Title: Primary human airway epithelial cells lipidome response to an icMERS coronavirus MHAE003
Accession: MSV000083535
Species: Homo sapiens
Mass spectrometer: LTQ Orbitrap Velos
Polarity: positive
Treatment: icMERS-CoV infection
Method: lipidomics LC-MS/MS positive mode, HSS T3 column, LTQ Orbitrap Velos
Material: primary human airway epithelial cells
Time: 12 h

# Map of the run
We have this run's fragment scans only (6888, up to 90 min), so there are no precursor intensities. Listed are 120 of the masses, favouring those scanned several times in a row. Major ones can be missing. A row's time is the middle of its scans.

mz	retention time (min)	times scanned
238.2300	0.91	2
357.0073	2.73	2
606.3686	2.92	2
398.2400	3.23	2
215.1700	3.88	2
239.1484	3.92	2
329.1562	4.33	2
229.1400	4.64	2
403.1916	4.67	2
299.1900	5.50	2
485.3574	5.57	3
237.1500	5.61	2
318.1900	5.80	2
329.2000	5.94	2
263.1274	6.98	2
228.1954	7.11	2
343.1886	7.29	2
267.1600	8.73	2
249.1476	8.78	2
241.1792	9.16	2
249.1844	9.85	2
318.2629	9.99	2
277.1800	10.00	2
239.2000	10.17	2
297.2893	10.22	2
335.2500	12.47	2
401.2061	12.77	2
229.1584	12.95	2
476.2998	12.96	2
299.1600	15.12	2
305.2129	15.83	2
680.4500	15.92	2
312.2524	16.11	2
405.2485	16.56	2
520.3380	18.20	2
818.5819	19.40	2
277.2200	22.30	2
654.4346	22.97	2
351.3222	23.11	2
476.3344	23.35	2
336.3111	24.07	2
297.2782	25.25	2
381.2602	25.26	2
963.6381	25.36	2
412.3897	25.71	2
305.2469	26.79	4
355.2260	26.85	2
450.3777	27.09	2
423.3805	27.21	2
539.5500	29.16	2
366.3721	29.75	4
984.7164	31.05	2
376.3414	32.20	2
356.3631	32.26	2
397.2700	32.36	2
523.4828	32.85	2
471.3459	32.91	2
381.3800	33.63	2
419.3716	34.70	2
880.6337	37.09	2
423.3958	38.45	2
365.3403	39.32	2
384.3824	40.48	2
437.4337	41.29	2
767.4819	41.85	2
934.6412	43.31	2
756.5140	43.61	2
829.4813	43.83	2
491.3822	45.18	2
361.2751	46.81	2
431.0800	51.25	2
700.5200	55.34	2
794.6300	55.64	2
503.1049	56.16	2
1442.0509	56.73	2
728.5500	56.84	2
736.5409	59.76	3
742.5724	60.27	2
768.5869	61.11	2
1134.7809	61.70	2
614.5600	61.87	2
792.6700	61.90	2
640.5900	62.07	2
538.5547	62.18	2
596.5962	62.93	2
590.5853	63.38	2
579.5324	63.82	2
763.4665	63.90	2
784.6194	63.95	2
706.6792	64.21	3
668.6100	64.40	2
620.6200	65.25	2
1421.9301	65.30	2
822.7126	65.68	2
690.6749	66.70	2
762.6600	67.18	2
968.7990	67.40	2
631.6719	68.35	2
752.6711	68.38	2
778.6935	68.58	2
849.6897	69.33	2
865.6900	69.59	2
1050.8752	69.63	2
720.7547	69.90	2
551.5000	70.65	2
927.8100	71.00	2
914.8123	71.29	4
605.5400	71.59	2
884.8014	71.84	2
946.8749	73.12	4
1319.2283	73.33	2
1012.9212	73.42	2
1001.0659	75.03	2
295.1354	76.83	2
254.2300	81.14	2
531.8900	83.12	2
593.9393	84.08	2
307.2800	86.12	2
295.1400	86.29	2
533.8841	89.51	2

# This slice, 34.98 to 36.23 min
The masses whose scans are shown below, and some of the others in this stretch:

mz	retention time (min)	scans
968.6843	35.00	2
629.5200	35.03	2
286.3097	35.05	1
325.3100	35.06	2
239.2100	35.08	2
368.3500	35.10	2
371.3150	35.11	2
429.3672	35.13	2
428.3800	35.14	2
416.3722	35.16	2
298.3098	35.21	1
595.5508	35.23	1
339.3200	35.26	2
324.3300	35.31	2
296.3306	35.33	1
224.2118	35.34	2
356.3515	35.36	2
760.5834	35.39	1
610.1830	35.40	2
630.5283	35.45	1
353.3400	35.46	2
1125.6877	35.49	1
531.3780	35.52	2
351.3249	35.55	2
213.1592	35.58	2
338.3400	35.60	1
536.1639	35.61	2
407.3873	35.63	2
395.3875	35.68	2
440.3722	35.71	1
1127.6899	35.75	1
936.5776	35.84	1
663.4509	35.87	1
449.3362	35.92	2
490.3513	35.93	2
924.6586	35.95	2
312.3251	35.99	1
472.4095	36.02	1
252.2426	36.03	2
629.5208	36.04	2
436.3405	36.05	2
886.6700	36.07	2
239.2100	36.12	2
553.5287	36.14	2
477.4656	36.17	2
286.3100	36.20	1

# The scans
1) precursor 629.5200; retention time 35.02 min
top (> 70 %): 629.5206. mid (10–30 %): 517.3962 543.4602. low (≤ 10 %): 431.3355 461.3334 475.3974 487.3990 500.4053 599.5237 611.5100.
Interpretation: Likely inorganic or metal-containing ion. A better scan would help confirm this.

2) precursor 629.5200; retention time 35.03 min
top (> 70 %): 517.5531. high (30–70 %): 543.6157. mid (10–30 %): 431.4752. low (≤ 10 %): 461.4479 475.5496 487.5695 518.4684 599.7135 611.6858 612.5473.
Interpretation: Likely inorganic or metal-containing ion.

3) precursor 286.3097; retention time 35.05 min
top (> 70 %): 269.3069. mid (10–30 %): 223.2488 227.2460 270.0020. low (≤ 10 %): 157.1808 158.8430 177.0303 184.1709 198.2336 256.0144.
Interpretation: Likely formula C18H39NO ([M+H]+, ion C18H40NO+).

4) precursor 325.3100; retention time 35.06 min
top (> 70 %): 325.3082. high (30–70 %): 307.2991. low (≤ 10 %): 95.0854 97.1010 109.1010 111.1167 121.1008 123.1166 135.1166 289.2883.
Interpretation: Likely formula C21H40O2 ([M+H]+, ion C21H41O2+). Class: Fatty Acyls.
Fragment ions:
  95.0854: C7H11+
  97.1010: C7H13+
  109.1010: C8H13+
  111.1167: C8H15+
  121.1008: C9H13+
  123.1166: C9H15+
  135.1166: C10H15+
  289.2883: C21H37+
  307.2991: C21H39O+
  325.3082: precursor

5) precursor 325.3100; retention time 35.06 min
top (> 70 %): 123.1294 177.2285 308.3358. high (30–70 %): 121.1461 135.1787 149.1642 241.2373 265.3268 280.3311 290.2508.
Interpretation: Composition C21H41O2+; not identified further. A better scan would help confirm this. Much of the strong signal is not assigned to this ion.

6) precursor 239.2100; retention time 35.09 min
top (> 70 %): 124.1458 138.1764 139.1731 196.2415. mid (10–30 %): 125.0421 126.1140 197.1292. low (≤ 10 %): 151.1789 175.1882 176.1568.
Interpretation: Composition C14H27N2O+; not identified further. A better scan would help confirm this. Much of the strong signal is not assigned to this ion.

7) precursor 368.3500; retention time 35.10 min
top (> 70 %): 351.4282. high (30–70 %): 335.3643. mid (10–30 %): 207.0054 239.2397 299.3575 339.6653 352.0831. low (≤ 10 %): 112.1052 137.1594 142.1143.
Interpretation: Ion formula probably C23H46NO2+. A better scan would help confirm this. Much of the strong signal is not assigned to this ion.

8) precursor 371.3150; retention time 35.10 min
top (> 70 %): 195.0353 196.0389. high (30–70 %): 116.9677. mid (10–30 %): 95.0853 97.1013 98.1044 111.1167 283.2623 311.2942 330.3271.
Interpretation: Mass differences fit C2H4O2 to 311.2942. Small ions: 111.1167 C8H15+, 97.1013 C7H13+, 95.0853 C7H11+.

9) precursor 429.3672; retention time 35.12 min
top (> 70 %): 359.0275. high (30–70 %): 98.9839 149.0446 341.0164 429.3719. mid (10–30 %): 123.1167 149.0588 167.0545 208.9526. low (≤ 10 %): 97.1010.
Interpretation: Likely siloxane background ion.

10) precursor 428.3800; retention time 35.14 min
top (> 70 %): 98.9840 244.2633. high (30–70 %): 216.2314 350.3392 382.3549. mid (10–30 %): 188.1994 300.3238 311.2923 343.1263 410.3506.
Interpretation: Not annotated.

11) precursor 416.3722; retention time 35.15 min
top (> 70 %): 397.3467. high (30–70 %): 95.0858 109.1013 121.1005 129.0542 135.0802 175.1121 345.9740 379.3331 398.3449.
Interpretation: Ion formula probably C24H50NO4+. A better scan would help confirm this.

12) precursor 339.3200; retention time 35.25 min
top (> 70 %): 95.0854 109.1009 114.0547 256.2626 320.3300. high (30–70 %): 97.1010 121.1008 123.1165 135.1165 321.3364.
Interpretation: Small ions: 135.1165 C10H15+, 123.1165 C9H15+, 121.1008 C9H13+, 114.0547 C5H8NO2+, 109.1009 C8H13+, 97.1010 C7H13+, 95.0854 C7H11+.

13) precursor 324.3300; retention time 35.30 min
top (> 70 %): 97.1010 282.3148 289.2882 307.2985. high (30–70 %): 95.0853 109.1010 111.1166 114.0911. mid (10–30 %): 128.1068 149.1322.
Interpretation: Small ions: 111.1166 C8H15+, 109.1010 C8H13+, 97.1010 C7H13+, 95.0853 C7H11+.

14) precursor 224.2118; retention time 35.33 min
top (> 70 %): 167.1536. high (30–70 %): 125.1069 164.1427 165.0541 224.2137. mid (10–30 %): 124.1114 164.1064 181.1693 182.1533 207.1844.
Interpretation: Likely formula C13H25N3 ([M+H]+, ion C13H26N3+).
Possible structures for C13H25N3 [M+H]+ (probability):
  0.11 CC(C)C1N2CC3(C)CN1CC(C)(C2)C3N
  0.89 other
Fragment ions:
  124.1114: C8H14N+
  125.1069: C7H13N2+
  164.1427: C11H18N+
  167.1536: C10H19N2+
  181.1693: C11H21N2+
  207.1844: C13H23N2+
  224.2137: precursor

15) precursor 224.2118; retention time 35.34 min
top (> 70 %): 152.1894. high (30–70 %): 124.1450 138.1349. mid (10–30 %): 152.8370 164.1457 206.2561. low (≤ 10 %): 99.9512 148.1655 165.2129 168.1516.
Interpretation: Composition C13H26N3+; not identified further. A better scan would help confirm this. Much of the strong signal is not assigned to this ion.

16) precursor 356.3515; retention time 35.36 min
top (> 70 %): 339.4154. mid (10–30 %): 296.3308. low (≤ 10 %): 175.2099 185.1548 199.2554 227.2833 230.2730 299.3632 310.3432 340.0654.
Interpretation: Ion formula probably C22H46NO2+. Much of the strong signal is not assigned to this ion.

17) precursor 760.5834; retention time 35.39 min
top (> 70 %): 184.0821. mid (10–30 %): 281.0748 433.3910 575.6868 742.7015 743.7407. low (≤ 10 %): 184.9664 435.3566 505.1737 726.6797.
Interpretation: Ion formula probably C42H83NO8P+.

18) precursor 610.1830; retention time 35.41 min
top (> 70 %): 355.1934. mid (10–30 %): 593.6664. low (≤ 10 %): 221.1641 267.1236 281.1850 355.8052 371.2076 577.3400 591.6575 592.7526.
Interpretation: Likely siloxane background ion. A better scan would help confirm this.

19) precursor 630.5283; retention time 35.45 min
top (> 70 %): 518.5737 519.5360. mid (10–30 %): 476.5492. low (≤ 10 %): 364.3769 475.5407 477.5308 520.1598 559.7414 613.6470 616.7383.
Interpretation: Likely inorganic or metal-containing ion. A better scan would help confirm this.

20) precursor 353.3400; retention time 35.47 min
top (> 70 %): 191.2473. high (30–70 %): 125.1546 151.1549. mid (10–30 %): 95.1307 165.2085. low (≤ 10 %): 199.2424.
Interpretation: Composition C23H45O2+; not identified further. A better scan would help confirm this. Much of the strong signal is not assigned to this ion.

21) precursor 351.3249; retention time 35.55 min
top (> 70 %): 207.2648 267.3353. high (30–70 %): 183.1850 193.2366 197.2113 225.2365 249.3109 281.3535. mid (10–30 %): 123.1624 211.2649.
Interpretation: Composition C23H43O2+; not identified further. A better scan would help confirm this. Much of the strong signal is not assigned to this ion.

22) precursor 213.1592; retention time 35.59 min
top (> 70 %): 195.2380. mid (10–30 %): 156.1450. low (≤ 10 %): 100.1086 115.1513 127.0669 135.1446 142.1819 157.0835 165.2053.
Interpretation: Ion formula probably C11H21N2O2+. Much of the strong signal is not assigned to this ion.

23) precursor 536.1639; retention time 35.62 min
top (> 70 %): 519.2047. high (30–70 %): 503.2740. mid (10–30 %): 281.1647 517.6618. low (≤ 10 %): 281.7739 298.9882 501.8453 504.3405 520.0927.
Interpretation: Likely siloxane background ion. A better scan would help confirm this.

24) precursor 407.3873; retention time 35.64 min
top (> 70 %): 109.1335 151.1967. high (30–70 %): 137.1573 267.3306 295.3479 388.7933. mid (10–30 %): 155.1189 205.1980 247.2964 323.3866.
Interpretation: Composition C27H51O2+; not identified further. A better scan would help confirm this. Much of the strong signal is not assigned to this ion.

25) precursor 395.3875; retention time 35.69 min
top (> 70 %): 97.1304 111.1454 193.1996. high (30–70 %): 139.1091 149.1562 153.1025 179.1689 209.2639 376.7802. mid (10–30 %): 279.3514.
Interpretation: Composition C26H51O2+; not identified further. A better scan would help confirm this. Much of the strong signal is not assigned to this ion.

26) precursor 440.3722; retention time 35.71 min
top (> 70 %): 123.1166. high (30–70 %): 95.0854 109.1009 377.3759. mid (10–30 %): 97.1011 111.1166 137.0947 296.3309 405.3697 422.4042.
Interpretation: Ion formula probably C26H50NO4+.
Fragment ions:
  95.0854: C7H11+
  97.1011: C7H13+
  109.1009: C8H13+
  111.1166: C8H15+
  123.1166: C9H15+
  296.3309: C20H42N+

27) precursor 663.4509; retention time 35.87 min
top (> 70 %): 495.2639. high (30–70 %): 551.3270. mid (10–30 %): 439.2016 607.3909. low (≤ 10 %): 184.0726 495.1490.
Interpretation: [M+H]+ of C42H63O4P, probably Tris(2,4-di-tert-butylphenyl)phosphate, CC(C)(C)c1ccc(OP(=O)(Oc2ccc(C(C)(C)C)cc2C(C)(C)C)Oc2ccc(C(C)(C)C)cc2C(C)(C)C)c(C(C)(C)C)c1. Class: Organic phosphoric acids and derivatives.
Possible structures for C42H63O4P [M+H]+ (probability):
  0.80 Tris(2,4-di-tert-butylphenyl)phosphate, CC(C)(C)c1ccc(OP(=O)(Oc2ccc(C(C)(C)C)cc2C(C)(C)C)Oc2ccc(C(C)(C)C)cc2C(C)(C)C)c(C(C)(C)C)c1
  0.04 tris(3,5-ditert-butylphenyl) phosphate, CC(C)(C)c1cc(OP(=O)(Oc2cc(C(C)(C)C)cc(C(C)(C)C)c2)Oc2cc(C(C)(C)C)cc(C(C)(C)C)c2)cc(C(C)(C)C)c1
  0.16 other
Fragment ions:
  439.2016: C26H32O4P+
  495.2639: C30H40O4P+
  551.3270: C34H48O4P+
  607.3909: C38H56O4P+

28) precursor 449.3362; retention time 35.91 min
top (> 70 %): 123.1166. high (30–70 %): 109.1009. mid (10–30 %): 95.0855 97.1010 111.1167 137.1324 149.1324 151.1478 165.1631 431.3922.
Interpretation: Formula candidates: C26H45N2O4+ 0.63. The first would be C26H44N2O4 as [M+H]+. Under C26H45N2O4+: fragments: 165.1631 C12H21+, 151.1478 C11H19+, 149.1324 C11H17+, 137.1324 C10H17+, 123.1166 C9H15+, 111.1167 C8H15+, 109.1009 C8H13+, 97.1010 C7H13+, 95.0855 C7H11+.

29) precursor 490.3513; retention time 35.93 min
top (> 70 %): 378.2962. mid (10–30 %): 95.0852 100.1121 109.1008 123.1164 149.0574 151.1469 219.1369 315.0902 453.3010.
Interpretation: Ion formula probably C29H48NO5+.

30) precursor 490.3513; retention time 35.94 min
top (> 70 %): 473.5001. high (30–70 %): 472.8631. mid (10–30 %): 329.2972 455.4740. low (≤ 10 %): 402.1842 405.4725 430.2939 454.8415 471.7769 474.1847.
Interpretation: Ion formula probably C29H48NO5+. A better scan would help confirm this. Much of the strong signal is not assigned to this ion.

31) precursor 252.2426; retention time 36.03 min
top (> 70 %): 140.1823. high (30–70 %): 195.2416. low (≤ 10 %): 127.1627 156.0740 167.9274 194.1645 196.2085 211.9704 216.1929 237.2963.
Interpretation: Composition C15H30N3+; not identified further. A better scan would help confirm this. Much of the strong signal is not assigned to this ion.

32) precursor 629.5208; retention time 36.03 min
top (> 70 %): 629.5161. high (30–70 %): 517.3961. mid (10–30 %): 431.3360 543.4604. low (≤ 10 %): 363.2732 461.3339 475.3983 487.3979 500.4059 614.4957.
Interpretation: Likely inorganic or metal-containing ion. A better scan would help confirm this.

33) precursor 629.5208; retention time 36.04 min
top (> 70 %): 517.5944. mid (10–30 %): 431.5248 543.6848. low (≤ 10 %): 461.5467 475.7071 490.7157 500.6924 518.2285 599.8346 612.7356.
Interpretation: Likely inorganic or metal-containing ion. A better scan would help confirm this.

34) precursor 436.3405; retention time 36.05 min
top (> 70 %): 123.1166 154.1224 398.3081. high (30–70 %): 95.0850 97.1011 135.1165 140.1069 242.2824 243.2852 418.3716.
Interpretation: Ion formula probably C26H46NO4+.
Fragment ions:
  95.0850: C7H11+
  97.1011: C7H13+
  123.1166: C9H15+
  135.1165: C10H15+
  140.1069: C8H14NO+
  154.1224: C9H16NO+
  242.2824: C16H36N+

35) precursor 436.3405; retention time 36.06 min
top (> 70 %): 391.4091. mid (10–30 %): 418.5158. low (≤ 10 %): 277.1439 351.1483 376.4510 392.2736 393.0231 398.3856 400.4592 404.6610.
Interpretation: Ion formula probably C26H46NO4+. A better scan would help confirm this. Much of the strong signal is not assigned to this ion.

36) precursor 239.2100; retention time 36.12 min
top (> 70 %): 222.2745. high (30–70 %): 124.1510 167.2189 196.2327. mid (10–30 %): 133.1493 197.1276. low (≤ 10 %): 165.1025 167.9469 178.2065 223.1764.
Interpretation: Composition C14H27N2O+; not identified further. A better scan would help confirm this. Much of the strong signal is not assigned to this ion.

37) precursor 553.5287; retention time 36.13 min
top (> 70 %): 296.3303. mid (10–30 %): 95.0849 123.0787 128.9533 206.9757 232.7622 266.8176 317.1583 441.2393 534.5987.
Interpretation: Small ions: 95.0849 C7H11+.

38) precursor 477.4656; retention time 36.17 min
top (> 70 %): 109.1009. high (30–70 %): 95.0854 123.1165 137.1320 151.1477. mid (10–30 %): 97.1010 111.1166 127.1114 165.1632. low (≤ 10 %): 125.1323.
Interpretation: Ion formula probably C32H61O2+.
Fragment ions:
  95.0854: C7H11+
  97.1010: C7H13+
  109.1009: C8H13+
  111.1166: C8H15+
  123.1165: C9H15+
  125.1323: C9H17+
  127.1114: C8H15O+
  137.1320: C10H17+
  151.1477: C11H19+
  165.1632: C12H21+

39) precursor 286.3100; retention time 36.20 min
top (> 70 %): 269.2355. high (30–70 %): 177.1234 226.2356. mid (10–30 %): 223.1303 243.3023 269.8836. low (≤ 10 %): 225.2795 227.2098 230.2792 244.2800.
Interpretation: Ion formula probably C18H40NO+. Much of the strong signal is not assigned to this ion.

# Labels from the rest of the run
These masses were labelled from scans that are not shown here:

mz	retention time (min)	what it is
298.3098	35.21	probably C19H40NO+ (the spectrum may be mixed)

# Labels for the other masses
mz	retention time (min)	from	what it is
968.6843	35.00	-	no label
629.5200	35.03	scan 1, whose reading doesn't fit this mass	no label
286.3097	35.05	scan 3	probably C18H39NO [M+H]+
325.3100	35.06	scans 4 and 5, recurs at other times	probably C21H40O2 [M+H]+ (perhaps background, or a peak's tail)
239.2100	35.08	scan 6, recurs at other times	probably C14H27N2O+ (the spectrum may be mixed) (perhaps background, or a peak's tail)
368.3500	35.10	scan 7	tentatively C23H46NO2+ (the spectrum may be mixed)
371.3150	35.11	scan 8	no label
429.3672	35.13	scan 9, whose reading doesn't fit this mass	no label
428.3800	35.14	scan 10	no label
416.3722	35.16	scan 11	tentatively C24H50NO4+
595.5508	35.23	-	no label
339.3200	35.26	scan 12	no label
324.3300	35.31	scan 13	no label
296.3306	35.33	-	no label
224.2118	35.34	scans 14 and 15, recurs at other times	probably C13H25N3 [M+H]+ (perhaps background, or a peak's tail)
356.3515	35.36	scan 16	tentatively C22H46NO2+ (the spectrum may be mixed)
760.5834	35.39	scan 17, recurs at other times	tentatively C42H83NO8P+ (perhaps background, or a peak's tail)
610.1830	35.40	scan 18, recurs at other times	probably a siloxane background ion (perhaps background, or a peak's tail)
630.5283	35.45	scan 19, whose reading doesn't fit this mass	no label
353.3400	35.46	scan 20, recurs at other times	probably C23H45O2+ (the spectrum may be mixed) (perhaps background, or a peak's tail)
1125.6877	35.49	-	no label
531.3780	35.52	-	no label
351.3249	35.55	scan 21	probably C23H43O2+ (the spectrum may be mixed)
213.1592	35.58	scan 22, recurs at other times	tentatively C11H21N2O2+ (the spectrum may be mixed) (perhaps background, or a peak's tail)
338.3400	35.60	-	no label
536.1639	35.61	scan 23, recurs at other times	probably a siloxane background ion (perhaps background, or a peak's tail)
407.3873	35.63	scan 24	probably C27H51O2+ (the spectrum may be mixed)
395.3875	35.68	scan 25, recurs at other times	probably C26H51O2+ (the spectrum may be mixed) (perhaps background, or a peak's tail)
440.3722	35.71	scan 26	tentatively C26H50NO4+
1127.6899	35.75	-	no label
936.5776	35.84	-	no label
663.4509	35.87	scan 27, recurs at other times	likely Tris(2,4-di-tert-butylphenyl)phosphate, C42H63O4P [M+H]+, usually a lab contaminant (perhaps background, or a peak's tail)
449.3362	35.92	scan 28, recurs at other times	no label (perhaps background, or a peak's tail)
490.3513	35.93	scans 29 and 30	tentatively C29H48NO5+
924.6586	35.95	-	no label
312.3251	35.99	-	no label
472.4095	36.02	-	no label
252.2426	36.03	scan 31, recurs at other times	probably C15H30N3+ (the spectrum may be mixed) (perhaps background, or a peak's tail)
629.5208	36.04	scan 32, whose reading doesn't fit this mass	no label
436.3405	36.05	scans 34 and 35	tentatively C26H46NO4+
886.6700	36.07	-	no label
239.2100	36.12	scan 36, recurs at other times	probably C14H27N2O+ (the spectrum may be mixed) (perhaps background, or a peak's tail)
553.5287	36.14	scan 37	no label
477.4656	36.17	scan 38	tentatively C32H61O2+
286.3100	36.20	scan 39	tentatively C18H40NO+ (the spectrum may be mixed)